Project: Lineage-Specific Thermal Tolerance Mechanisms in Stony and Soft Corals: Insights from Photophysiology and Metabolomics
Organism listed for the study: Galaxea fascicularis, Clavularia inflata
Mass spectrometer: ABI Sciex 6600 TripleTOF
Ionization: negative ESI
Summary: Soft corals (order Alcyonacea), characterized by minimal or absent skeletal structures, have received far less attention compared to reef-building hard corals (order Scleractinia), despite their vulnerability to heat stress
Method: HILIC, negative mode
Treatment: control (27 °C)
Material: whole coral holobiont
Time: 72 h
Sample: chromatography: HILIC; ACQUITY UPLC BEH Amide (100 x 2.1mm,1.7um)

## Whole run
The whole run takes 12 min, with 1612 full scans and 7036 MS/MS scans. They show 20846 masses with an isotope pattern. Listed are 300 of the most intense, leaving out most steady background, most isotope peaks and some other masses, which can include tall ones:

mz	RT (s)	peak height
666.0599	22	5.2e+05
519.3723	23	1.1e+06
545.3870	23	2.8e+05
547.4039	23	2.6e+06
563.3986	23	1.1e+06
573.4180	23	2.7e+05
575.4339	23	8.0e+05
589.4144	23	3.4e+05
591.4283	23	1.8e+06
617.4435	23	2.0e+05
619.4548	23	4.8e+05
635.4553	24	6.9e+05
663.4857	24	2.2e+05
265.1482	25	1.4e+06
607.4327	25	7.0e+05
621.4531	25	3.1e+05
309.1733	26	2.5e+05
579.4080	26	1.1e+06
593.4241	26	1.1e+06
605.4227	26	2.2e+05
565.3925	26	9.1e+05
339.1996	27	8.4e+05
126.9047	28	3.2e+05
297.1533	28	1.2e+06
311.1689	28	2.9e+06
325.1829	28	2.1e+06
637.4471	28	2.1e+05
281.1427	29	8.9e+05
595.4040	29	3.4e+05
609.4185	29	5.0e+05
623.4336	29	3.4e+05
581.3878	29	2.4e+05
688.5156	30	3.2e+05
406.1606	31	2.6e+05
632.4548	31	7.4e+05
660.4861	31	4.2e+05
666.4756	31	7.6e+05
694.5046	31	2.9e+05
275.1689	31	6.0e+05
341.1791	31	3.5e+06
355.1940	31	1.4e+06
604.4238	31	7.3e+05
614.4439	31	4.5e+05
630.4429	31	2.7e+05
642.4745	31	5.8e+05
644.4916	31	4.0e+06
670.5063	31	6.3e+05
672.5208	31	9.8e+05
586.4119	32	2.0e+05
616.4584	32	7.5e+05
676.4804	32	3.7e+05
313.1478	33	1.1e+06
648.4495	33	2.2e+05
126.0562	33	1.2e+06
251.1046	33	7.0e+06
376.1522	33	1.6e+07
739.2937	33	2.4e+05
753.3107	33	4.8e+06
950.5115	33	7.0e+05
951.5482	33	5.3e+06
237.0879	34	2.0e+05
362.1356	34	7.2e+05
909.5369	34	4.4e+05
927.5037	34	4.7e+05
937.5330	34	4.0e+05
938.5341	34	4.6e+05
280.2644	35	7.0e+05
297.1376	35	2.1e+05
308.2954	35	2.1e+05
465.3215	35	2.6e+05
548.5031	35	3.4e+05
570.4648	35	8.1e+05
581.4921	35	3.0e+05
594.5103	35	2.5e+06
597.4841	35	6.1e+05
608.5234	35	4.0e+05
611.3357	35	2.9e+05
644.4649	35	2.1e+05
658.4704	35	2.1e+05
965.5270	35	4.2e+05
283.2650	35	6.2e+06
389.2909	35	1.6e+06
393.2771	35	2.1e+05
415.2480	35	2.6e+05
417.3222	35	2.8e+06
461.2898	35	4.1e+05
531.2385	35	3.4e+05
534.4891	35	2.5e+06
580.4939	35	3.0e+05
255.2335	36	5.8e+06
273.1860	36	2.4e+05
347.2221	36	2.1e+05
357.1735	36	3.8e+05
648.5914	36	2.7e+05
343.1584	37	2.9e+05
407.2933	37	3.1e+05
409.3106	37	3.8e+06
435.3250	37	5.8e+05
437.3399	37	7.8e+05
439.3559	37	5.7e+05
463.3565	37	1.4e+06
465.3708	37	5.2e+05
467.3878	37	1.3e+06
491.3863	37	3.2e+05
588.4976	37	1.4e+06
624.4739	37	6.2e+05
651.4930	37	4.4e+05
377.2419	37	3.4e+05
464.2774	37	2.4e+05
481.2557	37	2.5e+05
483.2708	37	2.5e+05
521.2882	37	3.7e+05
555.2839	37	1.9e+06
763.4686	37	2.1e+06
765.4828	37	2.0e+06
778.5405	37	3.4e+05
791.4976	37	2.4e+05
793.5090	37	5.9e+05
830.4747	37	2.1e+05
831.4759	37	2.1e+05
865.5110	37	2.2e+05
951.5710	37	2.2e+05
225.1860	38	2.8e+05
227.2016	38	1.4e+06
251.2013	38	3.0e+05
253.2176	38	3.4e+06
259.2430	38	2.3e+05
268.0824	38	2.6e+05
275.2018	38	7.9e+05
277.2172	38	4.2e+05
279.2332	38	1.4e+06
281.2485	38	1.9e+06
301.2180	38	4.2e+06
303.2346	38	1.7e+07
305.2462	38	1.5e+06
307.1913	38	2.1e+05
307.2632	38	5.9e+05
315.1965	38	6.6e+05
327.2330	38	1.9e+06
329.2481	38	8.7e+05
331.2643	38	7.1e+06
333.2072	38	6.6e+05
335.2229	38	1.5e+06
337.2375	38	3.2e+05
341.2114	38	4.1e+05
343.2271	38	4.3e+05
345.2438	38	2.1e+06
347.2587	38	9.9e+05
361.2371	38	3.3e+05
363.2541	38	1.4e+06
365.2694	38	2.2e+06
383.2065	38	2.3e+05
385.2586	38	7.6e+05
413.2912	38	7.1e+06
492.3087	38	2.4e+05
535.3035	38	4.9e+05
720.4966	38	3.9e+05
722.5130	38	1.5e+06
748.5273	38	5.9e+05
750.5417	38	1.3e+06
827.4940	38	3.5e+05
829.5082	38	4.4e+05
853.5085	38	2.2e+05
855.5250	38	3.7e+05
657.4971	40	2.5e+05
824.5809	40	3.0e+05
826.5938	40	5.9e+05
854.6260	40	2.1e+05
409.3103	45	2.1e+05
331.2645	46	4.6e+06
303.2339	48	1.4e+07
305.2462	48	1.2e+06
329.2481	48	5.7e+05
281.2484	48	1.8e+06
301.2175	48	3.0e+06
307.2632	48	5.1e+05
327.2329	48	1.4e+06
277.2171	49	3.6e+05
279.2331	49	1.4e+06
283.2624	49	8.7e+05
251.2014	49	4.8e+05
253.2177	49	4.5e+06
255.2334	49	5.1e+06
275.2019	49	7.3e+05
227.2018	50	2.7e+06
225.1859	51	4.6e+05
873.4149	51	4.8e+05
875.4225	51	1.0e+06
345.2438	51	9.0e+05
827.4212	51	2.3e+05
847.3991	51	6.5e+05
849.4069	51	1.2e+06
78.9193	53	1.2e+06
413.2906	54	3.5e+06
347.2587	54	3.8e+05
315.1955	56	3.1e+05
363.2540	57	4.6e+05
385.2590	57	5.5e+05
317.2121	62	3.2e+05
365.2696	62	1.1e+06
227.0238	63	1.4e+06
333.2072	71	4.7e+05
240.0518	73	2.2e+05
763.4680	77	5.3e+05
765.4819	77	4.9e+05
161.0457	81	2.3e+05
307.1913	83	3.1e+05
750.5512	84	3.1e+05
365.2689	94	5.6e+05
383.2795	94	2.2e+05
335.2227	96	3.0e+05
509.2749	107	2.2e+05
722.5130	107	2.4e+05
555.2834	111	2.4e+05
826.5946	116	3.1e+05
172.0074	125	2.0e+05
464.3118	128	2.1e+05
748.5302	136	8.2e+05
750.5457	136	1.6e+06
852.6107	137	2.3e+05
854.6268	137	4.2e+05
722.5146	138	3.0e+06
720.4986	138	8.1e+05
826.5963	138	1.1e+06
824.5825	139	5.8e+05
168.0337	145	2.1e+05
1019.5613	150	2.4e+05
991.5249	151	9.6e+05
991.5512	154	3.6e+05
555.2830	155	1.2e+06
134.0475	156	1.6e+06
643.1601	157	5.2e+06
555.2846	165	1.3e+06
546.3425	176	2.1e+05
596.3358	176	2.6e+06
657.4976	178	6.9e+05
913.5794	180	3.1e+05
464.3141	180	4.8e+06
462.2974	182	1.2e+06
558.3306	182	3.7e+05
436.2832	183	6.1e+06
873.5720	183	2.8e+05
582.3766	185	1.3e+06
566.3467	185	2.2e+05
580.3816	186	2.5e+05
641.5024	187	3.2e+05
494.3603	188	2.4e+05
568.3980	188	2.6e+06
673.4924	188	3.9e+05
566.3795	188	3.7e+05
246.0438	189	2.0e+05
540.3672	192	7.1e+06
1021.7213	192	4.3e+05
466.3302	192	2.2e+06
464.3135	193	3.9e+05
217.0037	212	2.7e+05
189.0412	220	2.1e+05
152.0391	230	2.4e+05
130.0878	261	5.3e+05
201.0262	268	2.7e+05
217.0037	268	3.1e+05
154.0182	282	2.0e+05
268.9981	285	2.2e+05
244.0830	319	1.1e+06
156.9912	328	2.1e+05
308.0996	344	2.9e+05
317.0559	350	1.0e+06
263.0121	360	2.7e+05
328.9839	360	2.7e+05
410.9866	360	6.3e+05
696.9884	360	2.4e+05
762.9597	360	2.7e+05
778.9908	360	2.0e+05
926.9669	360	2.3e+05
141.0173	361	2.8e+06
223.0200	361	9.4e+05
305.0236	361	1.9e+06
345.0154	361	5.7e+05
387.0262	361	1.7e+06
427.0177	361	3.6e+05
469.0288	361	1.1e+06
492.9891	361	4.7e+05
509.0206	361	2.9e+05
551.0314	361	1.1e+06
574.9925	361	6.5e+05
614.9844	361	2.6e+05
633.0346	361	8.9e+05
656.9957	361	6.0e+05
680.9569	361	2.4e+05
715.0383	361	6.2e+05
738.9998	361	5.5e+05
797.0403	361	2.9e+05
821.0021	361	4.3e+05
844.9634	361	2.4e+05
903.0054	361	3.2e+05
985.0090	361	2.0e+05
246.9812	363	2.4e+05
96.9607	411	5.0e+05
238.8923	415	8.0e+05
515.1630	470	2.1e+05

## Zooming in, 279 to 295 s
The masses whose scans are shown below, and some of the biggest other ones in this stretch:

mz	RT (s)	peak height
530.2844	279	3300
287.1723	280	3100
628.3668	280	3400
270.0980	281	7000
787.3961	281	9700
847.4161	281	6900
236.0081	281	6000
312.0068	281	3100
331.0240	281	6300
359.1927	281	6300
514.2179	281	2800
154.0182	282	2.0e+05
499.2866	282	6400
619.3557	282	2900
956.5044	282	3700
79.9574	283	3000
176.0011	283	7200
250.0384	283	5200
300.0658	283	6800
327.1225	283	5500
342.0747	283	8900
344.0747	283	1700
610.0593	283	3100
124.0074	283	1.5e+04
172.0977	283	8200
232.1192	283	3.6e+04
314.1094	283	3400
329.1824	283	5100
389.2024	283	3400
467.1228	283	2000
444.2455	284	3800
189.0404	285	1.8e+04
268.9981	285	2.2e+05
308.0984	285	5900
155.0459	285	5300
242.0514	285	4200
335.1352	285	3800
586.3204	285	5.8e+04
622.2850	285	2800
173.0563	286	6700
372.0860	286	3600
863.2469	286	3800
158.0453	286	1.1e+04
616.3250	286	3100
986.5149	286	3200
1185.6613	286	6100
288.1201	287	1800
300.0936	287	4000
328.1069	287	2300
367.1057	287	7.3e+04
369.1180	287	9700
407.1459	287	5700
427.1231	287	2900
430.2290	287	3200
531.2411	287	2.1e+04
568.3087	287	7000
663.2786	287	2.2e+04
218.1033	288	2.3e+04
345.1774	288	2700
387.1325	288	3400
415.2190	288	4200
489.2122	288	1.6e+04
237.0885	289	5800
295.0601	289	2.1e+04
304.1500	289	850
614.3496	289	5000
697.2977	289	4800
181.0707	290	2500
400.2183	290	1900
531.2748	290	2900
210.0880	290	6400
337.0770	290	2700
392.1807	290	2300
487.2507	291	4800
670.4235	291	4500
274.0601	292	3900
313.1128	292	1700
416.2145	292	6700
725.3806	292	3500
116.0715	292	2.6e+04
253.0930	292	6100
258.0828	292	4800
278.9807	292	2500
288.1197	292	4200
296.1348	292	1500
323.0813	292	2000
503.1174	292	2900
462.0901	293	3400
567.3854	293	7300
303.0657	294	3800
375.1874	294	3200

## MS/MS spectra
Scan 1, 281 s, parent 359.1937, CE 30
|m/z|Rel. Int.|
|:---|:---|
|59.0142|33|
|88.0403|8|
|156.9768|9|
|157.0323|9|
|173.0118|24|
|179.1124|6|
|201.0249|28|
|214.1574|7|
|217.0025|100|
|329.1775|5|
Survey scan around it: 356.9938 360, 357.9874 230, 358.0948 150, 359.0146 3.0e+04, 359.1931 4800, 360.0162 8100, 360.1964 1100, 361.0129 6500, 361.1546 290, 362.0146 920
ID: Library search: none. No formula scored well. Fragments with one fitting formula: 88.0403 C3H6NO2-, 59.0142 C2H3O2-. The spectrum may be mixed.

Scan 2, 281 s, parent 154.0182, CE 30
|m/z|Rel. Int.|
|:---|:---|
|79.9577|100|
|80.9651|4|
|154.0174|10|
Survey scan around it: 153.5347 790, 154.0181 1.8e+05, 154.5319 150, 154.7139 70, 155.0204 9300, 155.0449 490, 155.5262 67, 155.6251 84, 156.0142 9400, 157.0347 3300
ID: Ion C3H8NO4S-, likely [M-H]- of C3H9NO4S; structure open. Class: Organic sulfonic acids and derivatives.
Peak formulas, by exact mass:
  80.9651 HO3S- (C3H7NO lost)
  154.0174 C3H8NO4S- precursor

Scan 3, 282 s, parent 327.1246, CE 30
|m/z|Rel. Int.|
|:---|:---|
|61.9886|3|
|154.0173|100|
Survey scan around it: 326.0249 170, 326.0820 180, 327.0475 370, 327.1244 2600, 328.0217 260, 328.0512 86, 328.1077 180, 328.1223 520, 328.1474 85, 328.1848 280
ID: Best ion formula, uncertain: C11H23N2O7S-. Another ion of the same compound would help confirm this.

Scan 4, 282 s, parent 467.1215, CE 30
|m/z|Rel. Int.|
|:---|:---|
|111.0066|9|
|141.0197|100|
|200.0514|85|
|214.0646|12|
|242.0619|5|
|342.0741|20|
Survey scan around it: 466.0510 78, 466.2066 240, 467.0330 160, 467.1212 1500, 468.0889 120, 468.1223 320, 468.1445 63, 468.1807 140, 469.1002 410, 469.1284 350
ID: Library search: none. Tentative formulas, best first: C22H19N4O8-, score 0.18. Fragments with one fitting formula: 141.0197 C6H5O4-.

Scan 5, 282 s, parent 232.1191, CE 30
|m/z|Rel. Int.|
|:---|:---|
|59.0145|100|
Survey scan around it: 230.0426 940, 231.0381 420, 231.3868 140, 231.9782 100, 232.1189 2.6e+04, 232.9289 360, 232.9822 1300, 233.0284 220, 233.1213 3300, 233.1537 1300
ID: Ion C10H18NO5-, likely [M-H]- of C10H19NO5; structure open. This scan alone may not settle the call.
Peak formulas, by exact mass:
  59.0145 C2H3O2- (C8H15NO3 lost)

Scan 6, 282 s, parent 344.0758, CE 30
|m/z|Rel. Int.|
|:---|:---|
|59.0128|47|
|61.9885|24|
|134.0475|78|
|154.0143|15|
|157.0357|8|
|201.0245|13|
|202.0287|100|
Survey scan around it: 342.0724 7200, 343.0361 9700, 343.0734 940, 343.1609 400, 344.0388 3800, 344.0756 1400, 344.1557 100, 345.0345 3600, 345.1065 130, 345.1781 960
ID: Best ion formula, uncertain: C11H19ClNO9-. Another ion of the same compound would help confirm this. The spectrum may be mixed.
Peak formulas, by exact mass:
  154.0143 C6H4NO4-
  202.0287 C8H9ClNO3-

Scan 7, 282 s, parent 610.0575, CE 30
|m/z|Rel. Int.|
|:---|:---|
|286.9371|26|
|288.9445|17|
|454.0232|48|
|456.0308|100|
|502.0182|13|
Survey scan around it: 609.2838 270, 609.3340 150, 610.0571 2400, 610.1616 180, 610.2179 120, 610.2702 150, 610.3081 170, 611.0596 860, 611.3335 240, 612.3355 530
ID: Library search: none. Tentative formulas, best first: C17H26NO19P2-, score 0.73. The first would be C17H27NO19P2 as [M-H]-. If C17H26NO19P2-: fragments: 502.0182 C14H18NO15P2-, 456.0308 C10H20NO15P2-.

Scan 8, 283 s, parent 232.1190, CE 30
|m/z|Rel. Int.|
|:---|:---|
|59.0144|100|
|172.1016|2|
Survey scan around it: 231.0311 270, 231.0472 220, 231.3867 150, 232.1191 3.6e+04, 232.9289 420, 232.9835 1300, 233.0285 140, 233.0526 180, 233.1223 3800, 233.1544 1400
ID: Ion C10H18NO5-, likely [M-H]- of C10H19NO5; structure open. This scan alone may not settle the call.
Peak formulas, by exact mass:
  59.0144 C2H3O2- (C8H15NO3 lost)

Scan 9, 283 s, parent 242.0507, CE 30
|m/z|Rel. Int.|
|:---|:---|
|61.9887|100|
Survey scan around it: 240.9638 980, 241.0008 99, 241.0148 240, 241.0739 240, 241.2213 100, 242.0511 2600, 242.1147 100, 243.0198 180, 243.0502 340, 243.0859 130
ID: Composition C6H12NO9-; not identified further. This scan alone may not settle the call.

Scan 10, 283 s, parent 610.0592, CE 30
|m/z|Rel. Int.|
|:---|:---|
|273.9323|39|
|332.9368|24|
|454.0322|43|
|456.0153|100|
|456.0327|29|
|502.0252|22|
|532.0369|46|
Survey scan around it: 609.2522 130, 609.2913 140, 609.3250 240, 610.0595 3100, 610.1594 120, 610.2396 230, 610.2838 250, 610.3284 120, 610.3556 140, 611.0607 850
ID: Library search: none. Tentative formulas, best first: C17H26NO19P2-, score 0.32.

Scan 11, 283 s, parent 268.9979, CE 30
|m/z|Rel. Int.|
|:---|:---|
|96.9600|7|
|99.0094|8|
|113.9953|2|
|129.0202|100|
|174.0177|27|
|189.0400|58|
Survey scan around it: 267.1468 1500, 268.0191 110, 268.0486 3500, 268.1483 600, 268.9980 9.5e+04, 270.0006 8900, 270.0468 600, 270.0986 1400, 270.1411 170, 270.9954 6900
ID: Ion C7H9O9S-, likely [M-H]- of C7H10O9S; structure open.
Peak formulas, by exact mass:
  96.9600 HO4S- (C7H8O5 lost)
  99.0094 C4H3O3- (C3H6O6S lost)
  129.0202 C5H5O4- (C2H4O5S lost)
  174.0177 C6H6O6-•
  189.0400 C7H9O6- (SO3 lost)
Possible structures for C7H10O9S [M-H]- (probability):
  13% COC1=C(OS(=O)(=O)O)C(=O)OC1C(O)CO (in silico)
  8% COC1=C(OS(=O)(=O)O)C(C(O)CO)OC1=O (in silico)
  79% none of these

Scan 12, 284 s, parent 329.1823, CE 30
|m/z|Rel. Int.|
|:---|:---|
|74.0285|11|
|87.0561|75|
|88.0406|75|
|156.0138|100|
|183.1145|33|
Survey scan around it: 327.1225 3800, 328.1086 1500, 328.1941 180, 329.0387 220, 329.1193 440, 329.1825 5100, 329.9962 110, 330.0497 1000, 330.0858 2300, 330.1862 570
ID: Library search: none. No formula scored well. Fragments with one fitting formula: 88.0406 C3H6NO2-, 87.0561 C3H7N2O-.

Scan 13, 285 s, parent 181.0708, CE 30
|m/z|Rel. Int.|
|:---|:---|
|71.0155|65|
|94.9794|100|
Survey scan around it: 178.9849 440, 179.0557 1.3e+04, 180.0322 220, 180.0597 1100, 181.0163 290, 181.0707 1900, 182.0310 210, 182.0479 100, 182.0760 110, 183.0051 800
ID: Composition C6H13O6-; not identified further. This scan alone may not settle the call. Some main peaks are unassigned, so the spectrum may be mixed.

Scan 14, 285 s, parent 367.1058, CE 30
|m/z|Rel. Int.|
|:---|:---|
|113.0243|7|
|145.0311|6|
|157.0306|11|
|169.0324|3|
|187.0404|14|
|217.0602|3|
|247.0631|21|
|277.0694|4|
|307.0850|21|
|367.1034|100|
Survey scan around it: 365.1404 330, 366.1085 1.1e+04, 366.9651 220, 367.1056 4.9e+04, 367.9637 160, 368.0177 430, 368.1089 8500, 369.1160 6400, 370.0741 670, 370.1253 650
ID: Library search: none. No formula scored well. Losses from the precursor: C2H4O2 to 307.0850. Fragments with one fitting formula: 113.0243 C5H5O3-.

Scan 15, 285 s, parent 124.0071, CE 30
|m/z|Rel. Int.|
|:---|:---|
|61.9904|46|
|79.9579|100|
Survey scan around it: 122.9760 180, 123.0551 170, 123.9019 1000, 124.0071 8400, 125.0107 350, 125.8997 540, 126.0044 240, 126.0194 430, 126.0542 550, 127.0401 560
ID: Composition C2H6NO3S-; not identified further.

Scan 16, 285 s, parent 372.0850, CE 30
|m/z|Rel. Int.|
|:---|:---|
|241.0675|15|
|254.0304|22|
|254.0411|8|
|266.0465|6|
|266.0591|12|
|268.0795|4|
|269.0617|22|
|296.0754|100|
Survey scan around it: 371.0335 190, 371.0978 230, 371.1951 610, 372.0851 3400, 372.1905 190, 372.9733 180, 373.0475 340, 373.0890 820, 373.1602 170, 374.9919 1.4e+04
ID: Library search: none. Tentative formulas, best first: C15H16F2N3O4S-, score 0.59; C15H19FN3O3S2-, score 0.31. The first would be C15H17F2N3O4S as [M-H]-. If C15H16F2N3O4S-: fragments: 268.0795 C13H12F2NO3-, 266.0465 C13H10F2NOS-.

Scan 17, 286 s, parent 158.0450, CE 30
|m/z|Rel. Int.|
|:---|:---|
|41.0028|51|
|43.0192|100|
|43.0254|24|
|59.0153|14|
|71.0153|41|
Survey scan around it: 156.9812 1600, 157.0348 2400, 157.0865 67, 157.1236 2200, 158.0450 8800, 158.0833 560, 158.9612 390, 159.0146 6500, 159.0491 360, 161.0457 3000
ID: Ion C6H8NO4-, likely [M-H]- of C6H9NO4; structure open. This scan alone may not settle the call.
Peak formulas, by exact mass:
  41.0028 C2HO- (C4H7NO3 lost)
  43.0192 C2H3O- (C4H5NO3 lost)

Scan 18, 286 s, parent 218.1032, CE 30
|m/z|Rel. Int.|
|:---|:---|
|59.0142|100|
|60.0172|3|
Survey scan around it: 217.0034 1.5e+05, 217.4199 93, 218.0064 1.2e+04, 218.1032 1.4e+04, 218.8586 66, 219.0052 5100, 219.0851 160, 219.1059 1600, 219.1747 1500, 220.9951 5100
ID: Composition C9H16NO5-; not identified further.
Peak formulas, by exact mass:
  59.0142 C2H3O2- (C7H13NO3 lost)

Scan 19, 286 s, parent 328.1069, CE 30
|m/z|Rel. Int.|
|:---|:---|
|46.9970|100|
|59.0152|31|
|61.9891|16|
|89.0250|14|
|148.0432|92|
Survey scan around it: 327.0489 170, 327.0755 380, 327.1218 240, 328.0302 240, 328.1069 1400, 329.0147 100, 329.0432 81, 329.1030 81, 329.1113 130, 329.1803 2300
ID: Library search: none. No formula scored well. Losses from the precursor: C6H12O6 to 148.0432. Fragments with one fitting formula: 89.0250 C3H5O3-.

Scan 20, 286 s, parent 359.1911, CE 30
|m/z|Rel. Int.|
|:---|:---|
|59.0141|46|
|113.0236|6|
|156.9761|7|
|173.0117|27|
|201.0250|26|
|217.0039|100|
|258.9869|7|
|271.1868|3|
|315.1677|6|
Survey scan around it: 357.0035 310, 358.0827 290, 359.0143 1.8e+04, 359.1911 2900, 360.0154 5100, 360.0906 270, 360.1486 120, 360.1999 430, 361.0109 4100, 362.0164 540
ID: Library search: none. No formula scored well. Fragments with one fitting formula: 113.0236 C5H5O3-, 59.0141 C2H3O2-. The spectrum may be mixed.

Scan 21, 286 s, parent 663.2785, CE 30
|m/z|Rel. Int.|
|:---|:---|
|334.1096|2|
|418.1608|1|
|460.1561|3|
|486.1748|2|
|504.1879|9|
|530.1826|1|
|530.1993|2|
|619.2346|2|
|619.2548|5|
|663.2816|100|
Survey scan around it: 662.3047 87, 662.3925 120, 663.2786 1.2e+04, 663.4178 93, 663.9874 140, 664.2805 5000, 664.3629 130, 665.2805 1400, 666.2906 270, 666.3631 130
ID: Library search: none. No formula scored well.

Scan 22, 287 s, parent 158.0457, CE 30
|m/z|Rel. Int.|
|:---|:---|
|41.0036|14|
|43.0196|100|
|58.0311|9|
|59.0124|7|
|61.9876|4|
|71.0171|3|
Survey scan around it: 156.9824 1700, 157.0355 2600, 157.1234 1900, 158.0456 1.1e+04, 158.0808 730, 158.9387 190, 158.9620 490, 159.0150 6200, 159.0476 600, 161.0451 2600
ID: Composition C6H8NO4-; not identified further.
Peak formulas, by exact mass:
  41.0036 C2HO- (C4H7NO3 lost)
  43.0196 C2H3O- (C4H5NO3 lost)

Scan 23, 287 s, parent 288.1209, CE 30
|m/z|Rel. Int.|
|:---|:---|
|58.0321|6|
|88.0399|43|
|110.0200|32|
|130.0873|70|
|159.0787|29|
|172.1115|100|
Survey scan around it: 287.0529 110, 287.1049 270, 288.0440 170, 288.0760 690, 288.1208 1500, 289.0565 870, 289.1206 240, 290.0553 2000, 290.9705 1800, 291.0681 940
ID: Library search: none. No formula scored well. Losses from the precursor: C5H7NO3 to 159.0787. Fragments with one fitting formula: 88.0399 C3H6NO2-.

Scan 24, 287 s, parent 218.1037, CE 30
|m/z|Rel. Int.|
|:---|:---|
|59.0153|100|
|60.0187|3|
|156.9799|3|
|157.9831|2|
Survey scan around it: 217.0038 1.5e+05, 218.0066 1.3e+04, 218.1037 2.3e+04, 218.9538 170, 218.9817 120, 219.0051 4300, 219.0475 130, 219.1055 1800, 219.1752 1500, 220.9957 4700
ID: Composition C9H16NO5-; not identified further. This scan alone may not settle the call.

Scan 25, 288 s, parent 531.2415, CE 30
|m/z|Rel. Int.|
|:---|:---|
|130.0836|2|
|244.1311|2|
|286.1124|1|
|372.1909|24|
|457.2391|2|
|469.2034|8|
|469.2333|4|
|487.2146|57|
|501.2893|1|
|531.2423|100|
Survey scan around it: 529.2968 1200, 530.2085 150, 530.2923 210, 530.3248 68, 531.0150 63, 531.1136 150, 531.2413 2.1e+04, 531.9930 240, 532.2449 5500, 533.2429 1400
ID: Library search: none. No formula scored well.

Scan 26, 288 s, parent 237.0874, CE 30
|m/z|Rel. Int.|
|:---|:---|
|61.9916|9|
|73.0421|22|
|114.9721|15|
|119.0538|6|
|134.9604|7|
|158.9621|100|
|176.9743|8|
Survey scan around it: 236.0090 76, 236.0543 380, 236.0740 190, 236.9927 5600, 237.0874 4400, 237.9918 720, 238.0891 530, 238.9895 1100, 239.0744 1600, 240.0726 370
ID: Best ion formula, uncertain: C11H13N2O4-. Some main peaks are unassigned, so the spectrum may be mixed. The spectrum may be mixed.

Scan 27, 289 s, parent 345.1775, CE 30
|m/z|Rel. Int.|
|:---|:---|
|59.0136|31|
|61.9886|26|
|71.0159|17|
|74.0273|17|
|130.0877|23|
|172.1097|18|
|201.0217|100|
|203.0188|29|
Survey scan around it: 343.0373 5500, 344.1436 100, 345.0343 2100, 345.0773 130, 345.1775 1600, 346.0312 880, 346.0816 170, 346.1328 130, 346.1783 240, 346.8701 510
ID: Best ion formula, uncertain: C14H25N4O6-. This scan alone may not settle the call. Some main peaks are unassigned, so the spectrum may be mixed. The spectrum may be mixed.

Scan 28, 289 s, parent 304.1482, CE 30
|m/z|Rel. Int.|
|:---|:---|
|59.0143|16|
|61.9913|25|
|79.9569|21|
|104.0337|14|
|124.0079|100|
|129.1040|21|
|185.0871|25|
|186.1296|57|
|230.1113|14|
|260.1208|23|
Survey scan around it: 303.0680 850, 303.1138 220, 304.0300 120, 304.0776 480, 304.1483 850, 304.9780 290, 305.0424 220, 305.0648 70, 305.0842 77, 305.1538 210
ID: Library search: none. Tentative formulas, best first: C17H23NO2P-, score 0.28. Fragments with one fitting formula: 129.1040 C6H13N2O-, 59.0143 C2H3O2-.

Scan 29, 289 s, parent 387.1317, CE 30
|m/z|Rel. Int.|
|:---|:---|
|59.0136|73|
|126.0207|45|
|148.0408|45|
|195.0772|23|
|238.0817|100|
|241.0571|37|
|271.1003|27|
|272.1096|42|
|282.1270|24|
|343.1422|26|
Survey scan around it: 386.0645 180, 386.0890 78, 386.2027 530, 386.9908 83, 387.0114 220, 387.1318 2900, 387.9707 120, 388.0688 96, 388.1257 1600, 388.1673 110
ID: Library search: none. No formula scored well. Losses from the precursor: CO2 to 343.1422. Fragments with one fitting formula: 59.0136 C2H3O2-.

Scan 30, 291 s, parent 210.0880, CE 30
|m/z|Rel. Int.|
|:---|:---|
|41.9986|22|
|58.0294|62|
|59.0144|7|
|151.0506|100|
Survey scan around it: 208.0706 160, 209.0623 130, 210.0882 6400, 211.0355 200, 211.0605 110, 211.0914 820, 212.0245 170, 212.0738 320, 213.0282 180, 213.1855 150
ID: Composition C9H12N3O3-; not identified further.
Peak formulas, by exact mass:
  41.9986 CNO- (C8H12N2O2 lost)
  58.0294 C2H4NO- (C7H8N2O2 lost)
  59.0144 C2H3O2- (C7H9N3O lost)
  151.0506 C7H7N2O2- (C2H5NO lost)

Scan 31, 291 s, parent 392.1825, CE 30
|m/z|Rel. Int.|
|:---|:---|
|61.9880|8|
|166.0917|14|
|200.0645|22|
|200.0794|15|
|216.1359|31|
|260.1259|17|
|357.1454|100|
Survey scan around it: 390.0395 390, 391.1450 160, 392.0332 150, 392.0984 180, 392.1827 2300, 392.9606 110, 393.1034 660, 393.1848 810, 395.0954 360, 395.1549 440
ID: Best ion formula, uncertain: C19H26N3O6-.
Peak formulas, by exact mass:
  200.0794 C8H12N2O4-•
  216.1359 C9H18N3O3- (C10H8O3 lost)
  260.1259 C10H18N3O5- (C9H8O lost)
  357.1454 C19H21N2O5- (H2O + NH3 lost)
Possible structures for C19H27N3O6 [M-H]- (probability):
  26% Asp-Phe-Ile, CCC(C)C(NC(=O)C(Cc1ccccc1)NC(=O)C(N)CC(=O)O)C(=O)O
  11% Asp-Leu-Phe, CC(C)CC(NC(=O)C(N)CC(=O)O)C(=O)NC(Cc1ccccc1)C(=O)O
  10% Asp-Phe-Leu, CC(C)CC(NC(=O)C(Cc1ccccc1)NC(=O)C(N)CC(=O)O)C(=O)O
  8% Asp-Ile-Phe, CCC(C)C(NC(=O)C(N)CC(=O)O)C(=O)NC(Cc1ccccc1)C(=O)O
  45% none of these

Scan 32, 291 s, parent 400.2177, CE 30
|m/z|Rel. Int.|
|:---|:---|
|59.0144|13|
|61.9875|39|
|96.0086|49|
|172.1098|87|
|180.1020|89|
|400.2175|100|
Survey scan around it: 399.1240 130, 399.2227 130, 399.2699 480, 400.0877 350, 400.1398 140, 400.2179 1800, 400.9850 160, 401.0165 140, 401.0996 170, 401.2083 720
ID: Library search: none. Tentative formulas, best first: C16H34NO10-, score 0.57. If C16H34NO10-: fragment formulas: 180.1020 C10H14NO2-, 96.0086 C4H2NO2-, 59.0144 C2H3O2-.

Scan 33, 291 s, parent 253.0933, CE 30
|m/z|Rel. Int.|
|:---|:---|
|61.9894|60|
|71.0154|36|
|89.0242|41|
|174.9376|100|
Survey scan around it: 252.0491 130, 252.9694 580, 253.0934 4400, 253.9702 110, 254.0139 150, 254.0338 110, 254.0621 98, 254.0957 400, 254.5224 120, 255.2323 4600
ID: Best ion formula, uncertain: C9H17O8-. Some main peaks are unassigned, so the spectrum may be mixed.

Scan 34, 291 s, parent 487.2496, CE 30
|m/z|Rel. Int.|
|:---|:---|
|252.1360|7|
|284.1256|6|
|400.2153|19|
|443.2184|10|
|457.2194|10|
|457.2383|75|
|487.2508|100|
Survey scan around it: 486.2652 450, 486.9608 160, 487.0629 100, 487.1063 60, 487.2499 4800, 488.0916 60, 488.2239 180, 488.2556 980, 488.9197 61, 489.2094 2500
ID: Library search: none. Tentative formulas, best first: C22H40N4O4PS-, score 0.21. Losses from the precursor: CH2O to 457.2383.

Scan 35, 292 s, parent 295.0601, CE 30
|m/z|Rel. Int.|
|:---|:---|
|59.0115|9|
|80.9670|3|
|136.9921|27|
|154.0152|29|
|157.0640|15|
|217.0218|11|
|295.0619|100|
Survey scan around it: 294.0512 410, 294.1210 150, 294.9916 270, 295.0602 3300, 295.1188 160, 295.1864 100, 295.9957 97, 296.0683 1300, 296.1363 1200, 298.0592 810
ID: Best ion formula, uncertain: C9H15N2O7S-.
Peak formulas, by exact mass:
  136.9921 C3H5O4S- (C6H10N2O3 lost)
  154.0152 C6H4NO4-
  217.0218 C7H7NO7-•
  295.0619 C9H15N2O7S- precursor

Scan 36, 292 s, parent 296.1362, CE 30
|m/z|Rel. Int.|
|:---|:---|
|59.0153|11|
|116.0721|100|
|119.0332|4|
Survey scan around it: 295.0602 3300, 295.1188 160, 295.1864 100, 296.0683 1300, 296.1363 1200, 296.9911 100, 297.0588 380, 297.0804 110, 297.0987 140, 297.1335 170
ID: Best ion formula, uncertain: C12H18N5O4-. The spectrum may be mixed.
Peak formulas, by exact mass:
  116.0721 C5H10NO2- (C7H8N4O2 lost)

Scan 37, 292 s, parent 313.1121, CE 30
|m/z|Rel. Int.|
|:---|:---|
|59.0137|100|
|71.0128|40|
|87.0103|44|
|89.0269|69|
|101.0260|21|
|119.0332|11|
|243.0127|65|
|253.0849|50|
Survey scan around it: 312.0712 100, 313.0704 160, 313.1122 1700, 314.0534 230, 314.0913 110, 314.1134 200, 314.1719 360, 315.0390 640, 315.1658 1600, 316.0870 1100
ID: Composition C11H21O10-; not identified further. This scan alone may not settle the call. Some main peaks are unassigned, so the spectrum may be mixed.

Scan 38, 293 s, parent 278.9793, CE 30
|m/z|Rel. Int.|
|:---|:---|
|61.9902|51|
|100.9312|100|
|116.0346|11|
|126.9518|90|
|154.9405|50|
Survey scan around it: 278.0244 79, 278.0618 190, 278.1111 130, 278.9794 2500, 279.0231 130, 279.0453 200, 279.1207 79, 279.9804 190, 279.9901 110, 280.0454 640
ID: Likely inorganic or metal-containing ion.

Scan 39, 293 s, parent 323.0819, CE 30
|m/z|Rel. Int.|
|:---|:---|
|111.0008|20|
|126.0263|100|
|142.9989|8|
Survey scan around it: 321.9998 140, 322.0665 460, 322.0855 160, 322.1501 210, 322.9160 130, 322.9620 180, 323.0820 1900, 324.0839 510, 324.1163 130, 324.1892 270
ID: Best ion formula, uncertain: C13H15N4O4S-.
Peak formulas, by exact mass:
  126.0263 C5H6N2S-•

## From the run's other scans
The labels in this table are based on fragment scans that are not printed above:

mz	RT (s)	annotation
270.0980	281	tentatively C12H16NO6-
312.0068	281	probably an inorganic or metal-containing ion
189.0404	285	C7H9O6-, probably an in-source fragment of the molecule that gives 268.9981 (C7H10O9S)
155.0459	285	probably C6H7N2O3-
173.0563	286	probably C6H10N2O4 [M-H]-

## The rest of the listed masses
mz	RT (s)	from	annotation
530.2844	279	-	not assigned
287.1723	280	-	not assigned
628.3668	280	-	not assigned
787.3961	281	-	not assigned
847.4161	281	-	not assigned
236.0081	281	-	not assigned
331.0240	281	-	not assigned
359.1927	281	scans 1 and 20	not assigned
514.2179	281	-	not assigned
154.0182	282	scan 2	probably C3H9NO4S [M-H]-
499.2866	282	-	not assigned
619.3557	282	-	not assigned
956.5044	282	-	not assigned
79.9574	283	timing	probably an in-source fragment of the molecule that gives 154.0182 (C3H9NO4S)
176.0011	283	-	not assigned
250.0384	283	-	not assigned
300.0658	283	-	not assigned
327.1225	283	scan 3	tentatively C11H23N2O7S-
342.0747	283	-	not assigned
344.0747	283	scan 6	tentatively C11H19ClNO9- (the spectrum may be mixed)
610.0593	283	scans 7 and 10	not assigned
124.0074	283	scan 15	C2H6NO3S-
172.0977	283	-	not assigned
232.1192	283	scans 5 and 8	probably C10H19NO5 [M-H]-
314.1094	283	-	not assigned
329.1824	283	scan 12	not assigned
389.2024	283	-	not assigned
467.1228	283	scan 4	not assigned
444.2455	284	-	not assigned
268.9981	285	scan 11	probably C7H10O9S [M-H]-
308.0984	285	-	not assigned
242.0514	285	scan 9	probably C6H12NO9-
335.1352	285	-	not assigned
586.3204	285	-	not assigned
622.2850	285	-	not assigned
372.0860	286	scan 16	not assigned
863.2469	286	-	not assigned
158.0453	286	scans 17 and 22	probably C6H9NO4 [M-H]-
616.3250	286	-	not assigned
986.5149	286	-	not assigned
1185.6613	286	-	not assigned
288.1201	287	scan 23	not assigned
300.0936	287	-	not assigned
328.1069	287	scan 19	not assigned
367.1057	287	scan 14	not assigned
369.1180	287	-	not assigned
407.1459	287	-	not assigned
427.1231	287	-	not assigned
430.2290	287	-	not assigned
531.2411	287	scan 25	not assigned
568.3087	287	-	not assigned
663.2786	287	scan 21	not assigned
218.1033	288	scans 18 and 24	C9H16NO5-
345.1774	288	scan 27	tentatively C14H25N4O6- (the spectrum may be mixed)
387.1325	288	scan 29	not assigned
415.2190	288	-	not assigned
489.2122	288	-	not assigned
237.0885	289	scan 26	tentatively C11H13N2O4- (the spectrum may be mixed)
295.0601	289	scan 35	tentatively C9H15N2O7S-
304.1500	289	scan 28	not assigned
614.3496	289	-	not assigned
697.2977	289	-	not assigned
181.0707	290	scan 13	probably C6H13O6- (the spectrum may be mixed)
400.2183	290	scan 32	not assigned
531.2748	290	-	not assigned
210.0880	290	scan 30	C9H12N3O3-
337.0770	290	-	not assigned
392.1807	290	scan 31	tentatively C19H26N3O6-
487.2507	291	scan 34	not assigned
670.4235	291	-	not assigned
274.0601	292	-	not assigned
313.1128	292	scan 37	probably C11H21O10- (the spectrum may be mixed)
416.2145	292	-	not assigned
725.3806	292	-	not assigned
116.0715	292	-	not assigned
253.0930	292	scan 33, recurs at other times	tentatively C9H17O8- (the spectrum may be mixed) (perhaps background, or a peak's tail)
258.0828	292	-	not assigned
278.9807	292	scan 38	probably an inorganic or metal-containing ion
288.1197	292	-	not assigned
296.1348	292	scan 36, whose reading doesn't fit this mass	not assigned
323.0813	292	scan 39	tentatively C13H15N4O4S-
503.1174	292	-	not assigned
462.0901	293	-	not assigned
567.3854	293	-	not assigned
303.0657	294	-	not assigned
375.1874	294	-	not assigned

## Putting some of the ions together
- At 282 s, 2 masses probably come from one molecule, C3H9NO4S: 154.0182 [M-H]- and 79.9574 fragment.
- At 285 s, 2 masses probably come from one molecule, C7H10O9S: 268.9981 [M-H]- and 189.0404 fragment.